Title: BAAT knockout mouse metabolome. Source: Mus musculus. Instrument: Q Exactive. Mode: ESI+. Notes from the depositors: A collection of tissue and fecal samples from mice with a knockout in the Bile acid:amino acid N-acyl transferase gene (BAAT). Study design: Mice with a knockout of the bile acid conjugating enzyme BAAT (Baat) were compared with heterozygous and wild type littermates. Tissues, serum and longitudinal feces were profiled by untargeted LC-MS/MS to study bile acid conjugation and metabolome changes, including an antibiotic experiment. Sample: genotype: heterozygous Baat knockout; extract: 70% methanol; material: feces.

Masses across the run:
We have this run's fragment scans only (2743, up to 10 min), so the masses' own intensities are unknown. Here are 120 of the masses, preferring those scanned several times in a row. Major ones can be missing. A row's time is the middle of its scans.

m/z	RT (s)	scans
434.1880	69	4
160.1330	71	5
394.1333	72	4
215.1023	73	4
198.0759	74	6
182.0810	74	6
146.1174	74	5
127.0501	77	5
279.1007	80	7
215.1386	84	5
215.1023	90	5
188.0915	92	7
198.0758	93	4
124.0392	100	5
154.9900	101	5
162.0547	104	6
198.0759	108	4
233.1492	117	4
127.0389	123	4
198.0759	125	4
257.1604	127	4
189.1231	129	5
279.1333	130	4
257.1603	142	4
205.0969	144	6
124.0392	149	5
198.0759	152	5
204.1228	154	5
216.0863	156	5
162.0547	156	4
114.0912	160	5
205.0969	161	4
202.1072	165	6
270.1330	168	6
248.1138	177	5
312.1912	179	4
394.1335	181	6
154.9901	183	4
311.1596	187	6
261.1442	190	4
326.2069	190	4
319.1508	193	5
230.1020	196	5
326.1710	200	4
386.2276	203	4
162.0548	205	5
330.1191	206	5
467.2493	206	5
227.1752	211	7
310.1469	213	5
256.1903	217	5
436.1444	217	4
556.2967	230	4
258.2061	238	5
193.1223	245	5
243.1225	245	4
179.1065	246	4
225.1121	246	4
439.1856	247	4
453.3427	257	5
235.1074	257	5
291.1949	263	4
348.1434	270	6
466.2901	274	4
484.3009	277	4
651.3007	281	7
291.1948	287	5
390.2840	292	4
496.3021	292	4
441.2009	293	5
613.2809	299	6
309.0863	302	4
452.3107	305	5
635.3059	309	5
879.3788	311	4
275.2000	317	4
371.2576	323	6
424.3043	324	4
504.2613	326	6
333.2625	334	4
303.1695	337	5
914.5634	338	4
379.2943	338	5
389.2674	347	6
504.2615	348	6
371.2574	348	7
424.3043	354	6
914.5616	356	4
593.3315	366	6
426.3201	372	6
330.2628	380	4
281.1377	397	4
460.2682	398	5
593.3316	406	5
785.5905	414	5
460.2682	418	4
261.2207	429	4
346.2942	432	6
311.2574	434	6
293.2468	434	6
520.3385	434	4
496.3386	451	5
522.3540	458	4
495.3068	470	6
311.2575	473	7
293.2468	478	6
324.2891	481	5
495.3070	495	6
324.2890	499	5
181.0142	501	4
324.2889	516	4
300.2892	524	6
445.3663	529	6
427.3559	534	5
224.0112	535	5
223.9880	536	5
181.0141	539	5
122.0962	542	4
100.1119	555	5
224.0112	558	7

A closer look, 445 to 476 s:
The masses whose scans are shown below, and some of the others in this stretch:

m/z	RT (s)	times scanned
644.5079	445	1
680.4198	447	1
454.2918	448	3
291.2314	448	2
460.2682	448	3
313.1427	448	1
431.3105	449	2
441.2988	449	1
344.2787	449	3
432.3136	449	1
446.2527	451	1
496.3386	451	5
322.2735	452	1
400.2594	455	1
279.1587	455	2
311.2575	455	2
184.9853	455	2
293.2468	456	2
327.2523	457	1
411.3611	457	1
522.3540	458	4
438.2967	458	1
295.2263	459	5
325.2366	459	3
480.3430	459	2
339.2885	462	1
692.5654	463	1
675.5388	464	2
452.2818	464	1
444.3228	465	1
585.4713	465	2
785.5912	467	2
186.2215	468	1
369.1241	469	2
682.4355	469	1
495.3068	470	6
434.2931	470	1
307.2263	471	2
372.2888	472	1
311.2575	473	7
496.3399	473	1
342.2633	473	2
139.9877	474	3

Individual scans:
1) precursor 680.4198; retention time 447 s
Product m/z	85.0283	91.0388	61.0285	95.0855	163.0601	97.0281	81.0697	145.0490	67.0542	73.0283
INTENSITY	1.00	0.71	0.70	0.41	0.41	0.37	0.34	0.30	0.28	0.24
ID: Ion formula probably C33H62NO13+.

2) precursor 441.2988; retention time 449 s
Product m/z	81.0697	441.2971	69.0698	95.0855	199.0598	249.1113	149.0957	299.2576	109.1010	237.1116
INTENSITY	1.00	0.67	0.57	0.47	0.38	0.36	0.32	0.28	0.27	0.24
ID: Fragment formulas: 95.0855 C7H11+, 81.0697 C6H9+, 69.0698 C5H9+. C28H41O4+; most likely C28H40O4 as [M+H]+. No structure assigned.
Ranked candidates for C28H40O4 [M+H]+:
  CC(C)=CCCC(C)=CCC1(CC=C(C)C)C(=O)C(CC=C(C)C)=C(O)C(C(=O)O)=C1C (0.05)
  CC(=O)C1=C(O)C2(CC=C(C)C)CC(CC=C(C)C)C(C)(C)C(CC=C(C)C)(C1=O)C2=O (0.04)
  CC(C)=CCC(=O)C1=C(O)C2(C)CC(CC=C(C)C)C(C)(C)C(CC=C(C)C)(C1=O)C2=O (0.04)
  CC(=O)c1c(O)cc(OCC=C(C)CCC=C(C)C)c(CC=C(C)CCC=C(C)C)c1O (0.03)
  not listed (0.84)

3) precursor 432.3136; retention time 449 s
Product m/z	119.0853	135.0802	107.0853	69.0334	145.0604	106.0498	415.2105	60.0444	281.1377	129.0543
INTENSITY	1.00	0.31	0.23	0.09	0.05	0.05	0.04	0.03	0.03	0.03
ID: C22H43N2O6+; most likely C22H42N2O6 as [M+H]+. No structure assigned. What was isolated is the M+1 isotope of that ion.

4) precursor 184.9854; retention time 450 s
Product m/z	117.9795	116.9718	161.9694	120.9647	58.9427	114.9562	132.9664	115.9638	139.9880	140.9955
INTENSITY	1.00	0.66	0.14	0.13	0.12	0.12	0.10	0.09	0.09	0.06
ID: Likely inorganic or metal-containing ion.

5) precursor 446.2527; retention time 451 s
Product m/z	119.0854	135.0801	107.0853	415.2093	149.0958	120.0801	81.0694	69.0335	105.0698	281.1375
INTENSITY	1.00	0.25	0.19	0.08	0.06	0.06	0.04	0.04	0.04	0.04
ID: Peaks explained: 135.0801 C9H11O+, 119.0854 C9H11+, 107.0853 C8H11+. C25H36NO6+; most likely C25H32O6 as [M+NH4]+. No structure assigned.
Ranked candidates for C25H32O6 [M+NH4]+:
  Cc1ccc(C2OC(C(O)CO)C3OC(c4ccc(C)c(C)c4)OC(C)C3O2)cc1C (0.13)
  Cc1ccc(C2OC3COC(c4ccc(C(C)C)cc4)OC3C(C(O)CO)O2)cc1C (0.09)
  Cc1ccc(C2OCC3OC(c4ccc(C(C)C)cc4)OC(C(O)CO)C3O2)cc1C (0.05)
  not listed (0.73)

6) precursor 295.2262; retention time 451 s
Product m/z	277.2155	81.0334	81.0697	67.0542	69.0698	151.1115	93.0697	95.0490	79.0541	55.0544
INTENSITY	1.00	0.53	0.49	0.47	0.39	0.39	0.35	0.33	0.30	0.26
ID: Neutral losses: H2O to 277.2155. Tentatively the lipid FA 18:3;O (C18H30O3, [M+H]+).

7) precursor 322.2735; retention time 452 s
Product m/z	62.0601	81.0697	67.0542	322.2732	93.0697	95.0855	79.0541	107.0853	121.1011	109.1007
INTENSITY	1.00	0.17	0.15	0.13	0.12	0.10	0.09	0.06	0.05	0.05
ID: Tentatively the lipid NAE 18:3 (C20H35NO2, [M+H]+).

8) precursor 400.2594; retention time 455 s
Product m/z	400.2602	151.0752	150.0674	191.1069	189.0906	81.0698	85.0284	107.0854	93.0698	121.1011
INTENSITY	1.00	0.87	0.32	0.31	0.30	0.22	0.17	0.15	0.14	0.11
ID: Low-mass fragments fit 121.1011 C9H13+, 107.0854 C8H11+, 93.0698 C7H9+, 85.0284 C4H5O2+, 81.0698 C6H9+. Ranked ion formulas (unconfirmed): C21H39NO4P+, score 0.54; C23H34N3O3+, score 0.46. If right, neutral C21H38NO4P, [M+H]+.

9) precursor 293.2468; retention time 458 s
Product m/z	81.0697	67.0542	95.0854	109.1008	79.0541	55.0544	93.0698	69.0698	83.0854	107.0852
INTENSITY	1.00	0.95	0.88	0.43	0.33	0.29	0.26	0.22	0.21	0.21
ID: Assigned product ions: 109.1008 C8H13+, 95.0854 C7H11+, 81.0697 C6H9+, 79.0541 C6H7+, 67.0542 C5H7+, 55.0544 C4H7+. Tentatively the lipid FA 18:3 methyl ester (C19H32O2, [M+H]+).

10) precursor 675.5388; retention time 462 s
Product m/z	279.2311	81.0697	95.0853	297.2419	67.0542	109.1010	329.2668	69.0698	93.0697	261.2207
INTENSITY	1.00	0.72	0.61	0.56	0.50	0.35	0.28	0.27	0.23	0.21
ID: Ion formula probably C37H76N2O6P+. This ion alone may not settle the call.

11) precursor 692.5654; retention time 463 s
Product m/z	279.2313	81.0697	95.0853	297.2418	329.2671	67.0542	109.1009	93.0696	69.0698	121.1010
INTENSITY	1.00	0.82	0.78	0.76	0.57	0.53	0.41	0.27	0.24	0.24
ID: Ion formula probably C38H78NO9+.

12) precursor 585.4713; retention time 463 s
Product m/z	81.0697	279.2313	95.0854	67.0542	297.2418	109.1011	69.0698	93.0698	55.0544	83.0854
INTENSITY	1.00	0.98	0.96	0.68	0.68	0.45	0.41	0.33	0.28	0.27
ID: Fragments: 279.2313 C18H31O2+, 95.0854 C7H11+, 81.0697 C6H9+. Ion formula probably C34H65O7+.

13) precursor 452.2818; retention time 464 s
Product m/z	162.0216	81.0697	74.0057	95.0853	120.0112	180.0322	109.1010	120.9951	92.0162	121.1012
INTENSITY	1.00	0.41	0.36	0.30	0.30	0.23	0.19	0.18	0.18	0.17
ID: [M+H]+ of C25H41NO4S; best candidate, uncertain: CC(=O)NC(CS(=O)CC=C(C)CCC=C(C)CCC=C(C)CCC=C(C)C)C(=O)O.
Ranked candidates for C25H41NO4S [M+H]+:
  CC(=O)NC(CS(=O)CC=C(C)CCC=C(C)CCC=C(C)CCC=C(C)C)C(=O)O (0.53)
  not listed (0.47)

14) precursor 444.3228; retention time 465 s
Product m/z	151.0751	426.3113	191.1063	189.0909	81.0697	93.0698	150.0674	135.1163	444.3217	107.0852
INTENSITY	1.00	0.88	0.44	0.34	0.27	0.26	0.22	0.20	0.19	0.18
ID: Neutral losses: H2O to 426.3113. Low-mass fragments fit 135.1163 C10H15+, 107.0852 C8H11+, 93.0698 C7H9+, 81.0697 C6H9+. Ranked ion formulas (unconfirmed): C24H47NO4P+, score 0.67; C26H42N3O3+, score 0.12. If right, neutral C24H46NO4P, [M+H]+.

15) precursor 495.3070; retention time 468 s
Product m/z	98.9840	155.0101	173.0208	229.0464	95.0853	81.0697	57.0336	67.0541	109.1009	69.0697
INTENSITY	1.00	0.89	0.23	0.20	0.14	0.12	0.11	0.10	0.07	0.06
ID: Fragments: 229.0464 C6H14O7P+, 173.0208 C3H10O6P+, 155.0101 C3H8O5P+, 98.9840 H4O4P+, 95.0853 C7H11+, 81.0697 C6H9+. C24H48O8P+; most likely C24H47O8P as [M+H]+. No structure assigned.

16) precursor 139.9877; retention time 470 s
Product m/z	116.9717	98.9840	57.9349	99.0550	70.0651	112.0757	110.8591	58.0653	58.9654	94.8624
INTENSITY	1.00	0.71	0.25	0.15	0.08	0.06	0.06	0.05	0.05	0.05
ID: Likely inorganic or metal-containing ion. This scan alone may not settle the call.

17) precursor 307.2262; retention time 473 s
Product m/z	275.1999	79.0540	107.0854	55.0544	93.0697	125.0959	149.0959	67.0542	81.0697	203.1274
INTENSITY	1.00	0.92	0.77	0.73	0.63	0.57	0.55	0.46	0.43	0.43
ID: Neutral losses: CH4O to 275.1999. Peaks explained: 275.1999 C18H27O2+, 107.0854 C8H11+, 79.0540 C6H7+, 55.0544 C4H7+. Tentatively the lipid FA 18:4;O methyl ester (C19H30O3, [M+H]+).

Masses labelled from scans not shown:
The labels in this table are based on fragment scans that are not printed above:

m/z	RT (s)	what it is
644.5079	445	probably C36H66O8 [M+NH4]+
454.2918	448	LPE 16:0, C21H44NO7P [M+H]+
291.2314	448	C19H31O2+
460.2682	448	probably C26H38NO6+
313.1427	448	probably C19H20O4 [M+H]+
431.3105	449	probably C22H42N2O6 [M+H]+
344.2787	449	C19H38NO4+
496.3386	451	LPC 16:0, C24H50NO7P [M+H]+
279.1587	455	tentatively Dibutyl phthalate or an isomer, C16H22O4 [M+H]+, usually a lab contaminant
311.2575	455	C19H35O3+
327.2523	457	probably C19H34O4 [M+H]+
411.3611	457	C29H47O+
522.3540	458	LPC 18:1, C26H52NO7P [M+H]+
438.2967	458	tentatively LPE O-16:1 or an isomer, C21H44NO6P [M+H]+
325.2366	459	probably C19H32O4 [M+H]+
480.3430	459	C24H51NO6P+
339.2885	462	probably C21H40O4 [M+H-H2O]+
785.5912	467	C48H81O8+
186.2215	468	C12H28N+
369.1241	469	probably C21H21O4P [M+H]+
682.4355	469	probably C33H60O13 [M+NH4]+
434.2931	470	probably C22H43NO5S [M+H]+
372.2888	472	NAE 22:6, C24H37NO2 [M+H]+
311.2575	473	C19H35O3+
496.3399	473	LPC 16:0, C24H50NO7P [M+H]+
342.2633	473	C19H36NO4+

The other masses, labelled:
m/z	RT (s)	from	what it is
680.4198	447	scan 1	tentatively C33H62NO13+
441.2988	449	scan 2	probably C28H40O4 [M+H]+
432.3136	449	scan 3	perhaps an isotope peak of C22H43N2O6+
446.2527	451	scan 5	probably C25H32O6 [M+NH4]+
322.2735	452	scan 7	tentatively NAE 18:3, C20H35NO2 [M+H]+
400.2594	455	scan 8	unassigned
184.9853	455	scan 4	probably an inorganic or metal-containing ion
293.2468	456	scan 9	tentatively FA 18:3 methyl ester, C19H32O2 [M+H]+
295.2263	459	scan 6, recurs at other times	tentatively FA 18:3;O, C18H30O3 [M+H]+ (perhaps background, or a peak's tail)
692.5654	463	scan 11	tentatively C38H78NO9+
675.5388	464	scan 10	tentatively C37H76N2O6P+
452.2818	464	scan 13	tentatively CC(=O)NC(CS(=O)CC=C(C)CCC=C(C)CCC=C(C)CCC=C(C)C)C(=O)O, C25H41NO4S [M+H]+
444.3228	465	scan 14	unassigned
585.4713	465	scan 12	tentatively C34H65O7+
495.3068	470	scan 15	probably C24H47O8P [M+H]+
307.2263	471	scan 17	tentatively FA 18:4;O methyl ester, C19H30O3 [M+H]+
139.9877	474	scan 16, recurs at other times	probably an inorganic or metal-containing ion (perhaps background, or a peak's tail)